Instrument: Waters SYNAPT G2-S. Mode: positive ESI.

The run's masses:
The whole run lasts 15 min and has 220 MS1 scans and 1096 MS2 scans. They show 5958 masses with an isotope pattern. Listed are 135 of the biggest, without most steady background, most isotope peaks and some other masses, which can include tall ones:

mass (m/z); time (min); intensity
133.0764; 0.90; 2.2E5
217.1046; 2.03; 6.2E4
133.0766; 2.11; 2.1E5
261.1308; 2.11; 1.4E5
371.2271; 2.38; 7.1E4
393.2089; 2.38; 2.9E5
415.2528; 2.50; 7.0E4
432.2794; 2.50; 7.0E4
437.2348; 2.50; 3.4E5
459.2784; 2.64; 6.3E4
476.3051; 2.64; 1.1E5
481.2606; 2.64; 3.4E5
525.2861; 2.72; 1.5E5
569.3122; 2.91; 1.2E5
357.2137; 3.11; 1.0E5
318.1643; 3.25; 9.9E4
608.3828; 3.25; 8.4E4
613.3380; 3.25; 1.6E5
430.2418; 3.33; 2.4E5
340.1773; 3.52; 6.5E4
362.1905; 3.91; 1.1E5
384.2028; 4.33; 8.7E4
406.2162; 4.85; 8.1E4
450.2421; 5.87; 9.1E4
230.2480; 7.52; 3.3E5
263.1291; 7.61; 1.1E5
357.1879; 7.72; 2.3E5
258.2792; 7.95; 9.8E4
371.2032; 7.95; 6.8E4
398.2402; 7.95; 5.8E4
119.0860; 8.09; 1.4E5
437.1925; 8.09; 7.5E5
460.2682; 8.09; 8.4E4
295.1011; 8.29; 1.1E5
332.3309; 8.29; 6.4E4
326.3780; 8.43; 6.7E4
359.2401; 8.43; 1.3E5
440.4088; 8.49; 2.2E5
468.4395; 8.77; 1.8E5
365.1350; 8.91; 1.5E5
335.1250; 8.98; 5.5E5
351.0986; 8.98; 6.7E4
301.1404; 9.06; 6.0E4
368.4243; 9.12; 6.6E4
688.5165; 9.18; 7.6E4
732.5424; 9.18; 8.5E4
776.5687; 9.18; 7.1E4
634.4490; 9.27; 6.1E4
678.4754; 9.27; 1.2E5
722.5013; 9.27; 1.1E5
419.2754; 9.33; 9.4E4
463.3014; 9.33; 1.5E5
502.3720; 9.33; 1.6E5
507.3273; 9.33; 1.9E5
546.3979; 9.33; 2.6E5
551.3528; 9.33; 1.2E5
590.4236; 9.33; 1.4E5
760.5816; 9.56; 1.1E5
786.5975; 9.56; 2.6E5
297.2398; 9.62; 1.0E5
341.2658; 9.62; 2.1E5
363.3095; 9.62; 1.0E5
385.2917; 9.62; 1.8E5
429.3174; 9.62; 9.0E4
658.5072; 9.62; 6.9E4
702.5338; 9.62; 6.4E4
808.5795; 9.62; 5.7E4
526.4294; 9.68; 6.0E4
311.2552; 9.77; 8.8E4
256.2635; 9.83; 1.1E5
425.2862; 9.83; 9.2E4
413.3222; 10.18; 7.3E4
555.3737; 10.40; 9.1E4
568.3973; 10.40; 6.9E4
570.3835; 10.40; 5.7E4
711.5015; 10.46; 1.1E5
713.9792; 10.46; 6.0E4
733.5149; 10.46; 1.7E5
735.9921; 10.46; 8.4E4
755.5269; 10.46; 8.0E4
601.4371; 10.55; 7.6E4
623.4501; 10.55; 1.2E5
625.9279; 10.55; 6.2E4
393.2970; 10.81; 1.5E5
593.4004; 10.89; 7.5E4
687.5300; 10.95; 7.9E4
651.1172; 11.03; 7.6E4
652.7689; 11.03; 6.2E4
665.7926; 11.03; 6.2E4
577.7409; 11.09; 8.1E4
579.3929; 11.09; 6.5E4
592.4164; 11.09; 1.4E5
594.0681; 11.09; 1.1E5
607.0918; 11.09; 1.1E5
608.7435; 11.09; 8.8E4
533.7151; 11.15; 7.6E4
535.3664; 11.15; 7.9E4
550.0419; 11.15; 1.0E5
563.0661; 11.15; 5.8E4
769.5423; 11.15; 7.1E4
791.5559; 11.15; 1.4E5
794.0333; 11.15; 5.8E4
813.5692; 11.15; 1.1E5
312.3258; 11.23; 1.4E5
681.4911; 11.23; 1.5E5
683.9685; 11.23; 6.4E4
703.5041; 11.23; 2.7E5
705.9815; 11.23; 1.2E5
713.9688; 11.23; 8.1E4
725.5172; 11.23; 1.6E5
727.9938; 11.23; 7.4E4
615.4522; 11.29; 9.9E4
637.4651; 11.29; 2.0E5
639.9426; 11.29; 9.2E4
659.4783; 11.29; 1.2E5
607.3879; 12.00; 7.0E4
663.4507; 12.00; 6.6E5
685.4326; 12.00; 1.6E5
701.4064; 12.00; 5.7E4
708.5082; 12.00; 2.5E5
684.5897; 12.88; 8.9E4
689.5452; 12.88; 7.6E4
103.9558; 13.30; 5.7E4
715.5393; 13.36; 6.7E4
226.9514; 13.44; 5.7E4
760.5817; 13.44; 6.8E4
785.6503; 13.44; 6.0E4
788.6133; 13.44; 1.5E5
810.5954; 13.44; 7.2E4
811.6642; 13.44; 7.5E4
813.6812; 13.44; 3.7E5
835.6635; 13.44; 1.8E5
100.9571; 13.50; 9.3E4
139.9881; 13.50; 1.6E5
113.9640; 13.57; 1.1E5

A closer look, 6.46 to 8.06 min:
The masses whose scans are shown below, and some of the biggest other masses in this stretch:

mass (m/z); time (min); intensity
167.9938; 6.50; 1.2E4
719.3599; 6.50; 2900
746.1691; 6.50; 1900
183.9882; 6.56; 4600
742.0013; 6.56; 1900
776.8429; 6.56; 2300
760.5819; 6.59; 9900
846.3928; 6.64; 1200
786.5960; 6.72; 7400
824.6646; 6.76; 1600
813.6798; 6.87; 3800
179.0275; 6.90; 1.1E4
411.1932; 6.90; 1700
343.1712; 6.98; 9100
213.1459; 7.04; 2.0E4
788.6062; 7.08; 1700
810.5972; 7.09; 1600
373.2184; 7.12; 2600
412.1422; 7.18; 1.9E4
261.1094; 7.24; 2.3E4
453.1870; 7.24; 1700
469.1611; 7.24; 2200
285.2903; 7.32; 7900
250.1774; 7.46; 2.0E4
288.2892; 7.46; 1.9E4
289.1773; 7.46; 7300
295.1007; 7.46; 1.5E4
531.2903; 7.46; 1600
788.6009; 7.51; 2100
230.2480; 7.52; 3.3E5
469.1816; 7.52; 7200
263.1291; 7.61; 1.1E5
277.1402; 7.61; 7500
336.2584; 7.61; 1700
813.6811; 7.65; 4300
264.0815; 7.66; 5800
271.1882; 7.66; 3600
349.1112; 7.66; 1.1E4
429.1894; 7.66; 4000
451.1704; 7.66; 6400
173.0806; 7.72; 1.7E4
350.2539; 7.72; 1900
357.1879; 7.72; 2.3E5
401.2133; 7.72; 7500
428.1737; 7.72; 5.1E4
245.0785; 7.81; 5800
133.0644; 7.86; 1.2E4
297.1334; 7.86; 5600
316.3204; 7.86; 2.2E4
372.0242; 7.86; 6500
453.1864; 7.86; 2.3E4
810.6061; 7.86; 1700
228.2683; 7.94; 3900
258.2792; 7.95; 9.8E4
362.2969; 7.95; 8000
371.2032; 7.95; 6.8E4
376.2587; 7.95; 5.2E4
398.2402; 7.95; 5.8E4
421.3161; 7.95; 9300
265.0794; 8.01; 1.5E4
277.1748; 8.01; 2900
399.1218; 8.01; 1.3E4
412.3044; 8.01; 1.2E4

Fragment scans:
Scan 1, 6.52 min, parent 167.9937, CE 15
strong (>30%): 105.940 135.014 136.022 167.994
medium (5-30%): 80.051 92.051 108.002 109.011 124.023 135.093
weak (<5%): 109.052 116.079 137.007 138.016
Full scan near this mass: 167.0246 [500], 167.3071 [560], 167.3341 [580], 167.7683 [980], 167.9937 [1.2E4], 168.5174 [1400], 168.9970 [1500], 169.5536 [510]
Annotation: Ion formula probably C7H6NS2+. Class: Benzothiazoles. The spectrum may be mixed.
Annotated peaks:
  167.994 precursor
  136.022 C7H6NS+ loss of S
  135.014 C7H5NS+•
  124.023 C6H6NS+ loss of CS
  109.011 C6H5S+ loss of CHNS

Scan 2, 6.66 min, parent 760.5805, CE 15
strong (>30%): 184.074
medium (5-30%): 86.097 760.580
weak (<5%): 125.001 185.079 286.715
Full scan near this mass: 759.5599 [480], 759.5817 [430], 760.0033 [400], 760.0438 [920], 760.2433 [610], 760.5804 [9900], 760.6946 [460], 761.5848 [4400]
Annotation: [M+H]+ of PC 34:1, C42H82NO8P (rule-based lipid annotation).
Annotated peaks:
  760.580 precursor
  184.074 C5H15NO4P+
  86.097 C5H12N+

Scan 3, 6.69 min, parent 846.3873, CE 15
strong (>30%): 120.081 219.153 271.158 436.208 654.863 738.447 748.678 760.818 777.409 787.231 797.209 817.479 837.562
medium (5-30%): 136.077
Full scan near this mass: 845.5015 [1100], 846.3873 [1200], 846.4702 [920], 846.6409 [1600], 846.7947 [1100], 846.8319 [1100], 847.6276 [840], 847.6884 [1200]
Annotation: Unassigned. The spectrum may be mixed.

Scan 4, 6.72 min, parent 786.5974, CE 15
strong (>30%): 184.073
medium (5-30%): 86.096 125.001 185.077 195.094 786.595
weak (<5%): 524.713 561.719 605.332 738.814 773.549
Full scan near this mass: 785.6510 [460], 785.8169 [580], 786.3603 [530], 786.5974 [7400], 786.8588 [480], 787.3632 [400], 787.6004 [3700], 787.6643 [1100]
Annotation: PC 36:2, C44H84NO8P, [M+H]+; phosphatidylcholine by its class-specific fragments. Only the total of carbons and double bonds is known.
Annotated peaks:
  786.595 precursor
  184.073 C5H15NO4P+
  125.001 C2H6O4P+
  86.096 C5H12N+

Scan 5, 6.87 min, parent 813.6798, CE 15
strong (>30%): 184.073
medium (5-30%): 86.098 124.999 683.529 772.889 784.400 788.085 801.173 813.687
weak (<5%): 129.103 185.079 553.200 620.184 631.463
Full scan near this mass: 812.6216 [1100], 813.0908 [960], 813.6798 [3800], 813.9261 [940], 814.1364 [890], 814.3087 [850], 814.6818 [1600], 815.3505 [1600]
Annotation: Ion C47H94N2O6P+, likely [M+H]+ of C47H93N2O6P; structure open. Class: Sphingolipids. The spectrum may be mixed.
Annotated peaks:
  813.687 precursor
  683.529 C39H74NO6P+•
  184.073 C5H15NO4P+
  129.103 C6H13N2O+

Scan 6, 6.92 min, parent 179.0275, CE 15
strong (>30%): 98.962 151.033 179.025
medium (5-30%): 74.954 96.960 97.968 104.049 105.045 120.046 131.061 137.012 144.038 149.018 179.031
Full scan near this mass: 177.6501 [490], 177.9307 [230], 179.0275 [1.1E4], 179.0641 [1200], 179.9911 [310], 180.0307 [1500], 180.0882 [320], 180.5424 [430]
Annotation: Precursor loses CO to 151.033, CH2O to 149.018.

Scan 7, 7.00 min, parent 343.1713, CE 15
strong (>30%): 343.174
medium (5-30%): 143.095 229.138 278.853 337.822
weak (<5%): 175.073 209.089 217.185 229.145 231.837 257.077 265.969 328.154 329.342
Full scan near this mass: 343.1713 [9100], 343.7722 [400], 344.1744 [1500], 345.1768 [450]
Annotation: Unassigned.

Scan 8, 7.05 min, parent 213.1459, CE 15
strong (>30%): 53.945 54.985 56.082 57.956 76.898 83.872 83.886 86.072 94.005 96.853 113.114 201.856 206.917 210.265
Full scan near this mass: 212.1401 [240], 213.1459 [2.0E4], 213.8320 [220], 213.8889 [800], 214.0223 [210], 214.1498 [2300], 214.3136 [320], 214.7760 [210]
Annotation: Not annotated.

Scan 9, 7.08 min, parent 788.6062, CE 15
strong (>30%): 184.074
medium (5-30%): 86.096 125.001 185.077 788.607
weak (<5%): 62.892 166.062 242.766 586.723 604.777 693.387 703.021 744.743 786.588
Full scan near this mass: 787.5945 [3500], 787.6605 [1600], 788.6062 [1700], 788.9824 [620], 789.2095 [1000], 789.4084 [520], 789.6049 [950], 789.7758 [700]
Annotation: Ion formula probably C44H85NO8P+. The selected precursor is its M+2 isotope peak. The spectrum may be mixed.

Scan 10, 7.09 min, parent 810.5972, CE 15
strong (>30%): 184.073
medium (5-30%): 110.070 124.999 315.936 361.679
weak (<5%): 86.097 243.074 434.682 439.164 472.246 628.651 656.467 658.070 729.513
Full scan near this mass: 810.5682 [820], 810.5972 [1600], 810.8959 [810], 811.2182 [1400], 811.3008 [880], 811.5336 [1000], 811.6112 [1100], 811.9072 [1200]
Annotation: Likely the lipid PC 38:4 (C46H84NO8P, [M+H]+). The spectrum may be mixed.
Annotated peaks:
  184.073 C5H15NO4P+

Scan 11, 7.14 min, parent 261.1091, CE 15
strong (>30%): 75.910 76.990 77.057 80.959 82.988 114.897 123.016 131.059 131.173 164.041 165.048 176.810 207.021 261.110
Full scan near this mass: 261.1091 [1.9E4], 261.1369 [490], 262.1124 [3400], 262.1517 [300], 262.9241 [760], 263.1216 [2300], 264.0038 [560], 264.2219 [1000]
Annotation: No annotation.

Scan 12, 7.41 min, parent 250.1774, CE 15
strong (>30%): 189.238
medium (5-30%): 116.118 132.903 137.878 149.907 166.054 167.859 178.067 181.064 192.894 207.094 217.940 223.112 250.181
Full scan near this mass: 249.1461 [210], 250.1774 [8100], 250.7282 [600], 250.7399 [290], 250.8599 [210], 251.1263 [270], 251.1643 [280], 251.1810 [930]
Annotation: Unassigned.

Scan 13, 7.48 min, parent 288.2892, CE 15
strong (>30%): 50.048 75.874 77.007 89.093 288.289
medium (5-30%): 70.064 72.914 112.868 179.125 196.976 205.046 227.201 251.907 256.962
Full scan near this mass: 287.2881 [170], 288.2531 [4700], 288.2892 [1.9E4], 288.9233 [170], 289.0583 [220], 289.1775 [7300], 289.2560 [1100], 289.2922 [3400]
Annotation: Ion formula probably C17H38NO2+. Some main peaks are unassigned, so the spectrum may be mixed.

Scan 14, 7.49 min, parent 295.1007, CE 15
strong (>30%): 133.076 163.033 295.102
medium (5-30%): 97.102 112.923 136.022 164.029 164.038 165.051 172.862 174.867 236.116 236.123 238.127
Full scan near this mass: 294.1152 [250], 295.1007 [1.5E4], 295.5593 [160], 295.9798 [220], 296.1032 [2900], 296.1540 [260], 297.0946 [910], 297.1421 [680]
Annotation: Not annotated.

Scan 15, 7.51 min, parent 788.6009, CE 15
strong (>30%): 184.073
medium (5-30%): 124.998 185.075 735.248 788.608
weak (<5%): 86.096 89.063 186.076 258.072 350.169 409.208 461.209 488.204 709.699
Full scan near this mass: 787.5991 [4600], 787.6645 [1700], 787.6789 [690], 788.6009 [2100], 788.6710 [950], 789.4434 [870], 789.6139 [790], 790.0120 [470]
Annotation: Ion formula probably C44H85NO8P+. The selected precursor is its M+2 isotope peak. The spectrum may be mixed.

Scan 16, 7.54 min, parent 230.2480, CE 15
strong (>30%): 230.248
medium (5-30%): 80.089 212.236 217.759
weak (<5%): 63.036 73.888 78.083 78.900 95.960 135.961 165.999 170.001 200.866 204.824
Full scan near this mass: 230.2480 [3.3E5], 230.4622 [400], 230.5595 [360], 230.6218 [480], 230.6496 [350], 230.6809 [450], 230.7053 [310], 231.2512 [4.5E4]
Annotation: Ion formula probably C14H32NO+.

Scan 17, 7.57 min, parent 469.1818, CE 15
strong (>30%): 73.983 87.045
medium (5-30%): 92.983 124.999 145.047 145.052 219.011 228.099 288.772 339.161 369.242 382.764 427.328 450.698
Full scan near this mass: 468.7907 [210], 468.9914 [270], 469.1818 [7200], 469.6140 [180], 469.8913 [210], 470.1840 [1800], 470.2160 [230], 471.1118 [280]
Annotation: Ion formula probably C24H30NaO8+.
Annotated peaks:
  339.161 C21H23O4+
  228.099 C11H16O5+•
  219.011 C5H8NaO8+
  145.047 C4H10NaO4+
  87.045 C4H7O2+

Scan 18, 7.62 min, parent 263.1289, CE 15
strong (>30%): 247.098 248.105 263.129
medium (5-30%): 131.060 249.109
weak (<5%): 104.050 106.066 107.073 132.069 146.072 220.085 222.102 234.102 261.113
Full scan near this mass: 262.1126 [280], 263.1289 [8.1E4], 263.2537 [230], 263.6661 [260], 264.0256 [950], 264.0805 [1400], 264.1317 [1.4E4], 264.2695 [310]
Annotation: Tentative formulas, best first: C16H15N4+, score 0.90. If right, neutral C16H14N4, [M+H]+. Under C16H15N4+: peaks explained: 247.098 C15H11N4+, 222.102 C14H12N3+, 146.072 C8H8N3+, 131.060 C8H7N2+, 106.066 C7H8N+, 104.050 C7H6N+.

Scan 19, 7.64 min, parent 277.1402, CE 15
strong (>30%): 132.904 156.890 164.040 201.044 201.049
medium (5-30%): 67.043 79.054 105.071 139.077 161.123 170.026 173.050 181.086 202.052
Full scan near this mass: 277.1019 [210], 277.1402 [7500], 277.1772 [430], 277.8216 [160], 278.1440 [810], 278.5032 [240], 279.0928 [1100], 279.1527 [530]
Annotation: Unknown.

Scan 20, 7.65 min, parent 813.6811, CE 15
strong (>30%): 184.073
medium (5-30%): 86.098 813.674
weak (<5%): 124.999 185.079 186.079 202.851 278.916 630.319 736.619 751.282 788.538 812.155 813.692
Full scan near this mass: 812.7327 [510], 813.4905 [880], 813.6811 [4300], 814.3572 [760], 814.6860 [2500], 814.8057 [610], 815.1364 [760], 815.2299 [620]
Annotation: [M+H]+ of SM 42:2;O2, C47H93N2O6P. A better scan would help confirm this. The spectrum may be mixed.
Annotated peaks:
  813.692 precursor
  184.073 C5H15NO4P+

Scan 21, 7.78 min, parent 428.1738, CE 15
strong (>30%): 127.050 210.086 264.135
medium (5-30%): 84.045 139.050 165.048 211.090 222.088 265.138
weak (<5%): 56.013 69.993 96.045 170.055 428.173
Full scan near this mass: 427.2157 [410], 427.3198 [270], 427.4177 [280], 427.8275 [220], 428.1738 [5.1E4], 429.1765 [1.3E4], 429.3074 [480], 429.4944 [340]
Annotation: No annotation.

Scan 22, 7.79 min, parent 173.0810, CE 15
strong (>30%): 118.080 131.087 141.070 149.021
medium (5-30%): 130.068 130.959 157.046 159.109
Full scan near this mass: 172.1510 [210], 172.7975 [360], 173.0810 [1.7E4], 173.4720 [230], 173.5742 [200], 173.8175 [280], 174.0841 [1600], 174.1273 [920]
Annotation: No annotation.

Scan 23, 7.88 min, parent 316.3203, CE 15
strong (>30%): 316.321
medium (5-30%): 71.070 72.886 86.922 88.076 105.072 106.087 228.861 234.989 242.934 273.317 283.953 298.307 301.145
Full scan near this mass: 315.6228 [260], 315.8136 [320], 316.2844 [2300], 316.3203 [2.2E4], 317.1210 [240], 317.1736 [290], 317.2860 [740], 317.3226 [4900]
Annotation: Ion formula probably C19H42NO2+.

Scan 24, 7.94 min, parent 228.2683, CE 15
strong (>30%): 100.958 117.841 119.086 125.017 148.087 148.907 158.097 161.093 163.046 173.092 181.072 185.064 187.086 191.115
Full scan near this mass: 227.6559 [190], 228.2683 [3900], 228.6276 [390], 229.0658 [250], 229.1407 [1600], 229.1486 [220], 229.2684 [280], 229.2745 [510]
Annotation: Ion formula probably C15H34N+. Some main peaks are unassigned, so the spectrum may be mixed.

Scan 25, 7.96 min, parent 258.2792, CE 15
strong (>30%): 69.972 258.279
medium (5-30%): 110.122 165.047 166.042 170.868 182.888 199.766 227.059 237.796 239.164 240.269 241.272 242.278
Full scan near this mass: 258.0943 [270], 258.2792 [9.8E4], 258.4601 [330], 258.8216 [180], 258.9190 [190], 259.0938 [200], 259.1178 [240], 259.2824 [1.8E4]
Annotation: Ion formula probably C16H36NO+. A better scan would help confirm this. Some main peaks are unassigned, so the spectrum may be mixed.

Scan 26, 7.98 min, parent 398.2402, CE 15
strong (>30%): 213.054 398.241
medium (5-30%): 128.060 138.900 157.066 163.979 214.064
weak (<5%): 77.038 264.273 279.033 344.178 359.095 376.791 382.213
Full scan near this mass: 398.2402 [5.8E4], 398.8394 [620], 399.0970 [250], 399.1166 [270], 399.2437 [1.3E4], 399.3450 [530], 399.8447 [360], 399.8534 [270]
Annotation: Ion formula probably C21H33N3NaO3+. This ion alone may not settle the call.

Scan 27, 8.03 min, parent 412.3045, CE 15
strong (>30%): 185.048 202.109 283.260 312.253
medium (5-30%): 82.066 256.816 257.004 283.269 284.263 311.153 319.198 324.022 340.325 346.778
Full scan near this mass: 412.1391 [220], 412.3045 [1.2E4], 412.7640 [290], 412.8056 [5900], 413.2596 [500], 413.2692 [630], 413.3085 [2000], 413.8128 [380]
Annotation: No confident match or formula.

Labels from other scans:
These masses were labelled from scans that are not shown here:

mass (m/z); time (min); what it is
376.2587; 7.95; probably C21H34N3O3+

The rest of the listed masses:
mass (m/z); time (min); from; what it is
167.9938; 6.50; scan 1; tentatively C7H6NS2+ (the spectrum may be mixed)
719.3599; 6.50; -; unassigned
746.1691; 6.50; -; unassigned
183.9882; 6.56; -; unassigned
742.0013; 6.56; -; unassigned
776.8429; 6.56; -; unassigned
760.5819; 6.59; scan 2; PC 34:1, C42H82NO8P [M+H]+
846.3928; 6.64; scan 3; unassigned
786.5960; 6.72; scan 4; PC 36:2, C44H84NO8P [M+H]+
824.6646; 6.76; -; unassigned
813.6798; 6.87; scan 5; probably C47H93N2O6P [M+H]+ (the spectrum may be mixed)
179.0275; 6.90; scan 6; unassigned
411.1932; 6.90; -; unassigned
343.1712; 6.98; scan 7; unassigned
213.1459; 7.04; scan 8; unassigned
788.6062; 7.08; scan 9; perhaps an isotope peak of C44H85NO8P+
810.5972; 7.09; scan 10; likely PC 38:4, C46H84NO8P [M+H]+ (the spectrum may be mixed)
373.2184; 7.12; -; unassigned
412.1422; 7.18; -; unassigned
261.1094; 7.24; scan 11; unassigned
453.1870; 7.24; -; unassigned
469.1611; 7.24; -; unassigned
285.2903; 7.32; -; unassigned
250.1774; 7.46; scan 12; unassigned
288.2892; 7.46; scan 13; tentatively C17H38NO2+ (the spectrum may be mixed)
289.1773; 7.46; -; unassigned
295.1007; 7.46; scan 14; unassigned
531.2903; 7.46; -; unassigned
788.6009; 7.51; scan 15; perhaps an isotope peak of C44H85NO8P+
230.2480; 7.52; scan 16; tentatively C14H32NO+
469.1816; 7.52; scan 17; tentatively C24H30NaO8+
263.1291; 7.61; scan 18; unassigned
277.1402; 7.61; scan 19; unassigned
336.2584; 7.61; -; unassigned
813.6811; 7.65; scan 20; likely SM 42:2;O2, C47H93N2O6P [M+H]+ (the spectrum may be mixed)
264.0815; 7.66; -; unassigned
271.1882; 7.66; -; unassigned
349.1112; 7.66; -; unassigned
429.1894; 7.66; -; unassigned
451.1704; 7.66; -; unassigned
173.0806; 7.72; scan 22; unassigned
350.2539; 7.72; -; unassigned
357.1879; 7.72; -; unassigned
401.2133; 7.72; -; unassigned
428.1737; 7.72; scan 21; unassigned
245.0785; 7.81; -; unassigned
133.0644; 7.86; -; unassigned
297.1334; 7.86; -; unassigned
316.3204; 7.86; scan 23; tentatively C19H42NO2+
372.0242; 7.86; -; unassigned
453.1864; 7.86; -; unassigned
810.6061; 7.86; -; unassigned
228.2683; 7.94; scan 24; tentatively C15H34N+ (the spectrum may be mixed)
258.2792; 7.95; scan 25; tentatively C16H36NO+ (the spectrum may be mixed)
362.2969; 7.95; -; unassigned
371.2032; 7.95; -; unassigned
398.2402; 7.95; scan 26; tentatively C21H33N3NaO3+
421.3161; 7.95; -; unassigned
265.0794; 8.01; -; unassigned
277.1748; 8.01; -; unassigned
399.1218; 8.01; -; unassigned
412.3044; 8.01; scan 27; unassigned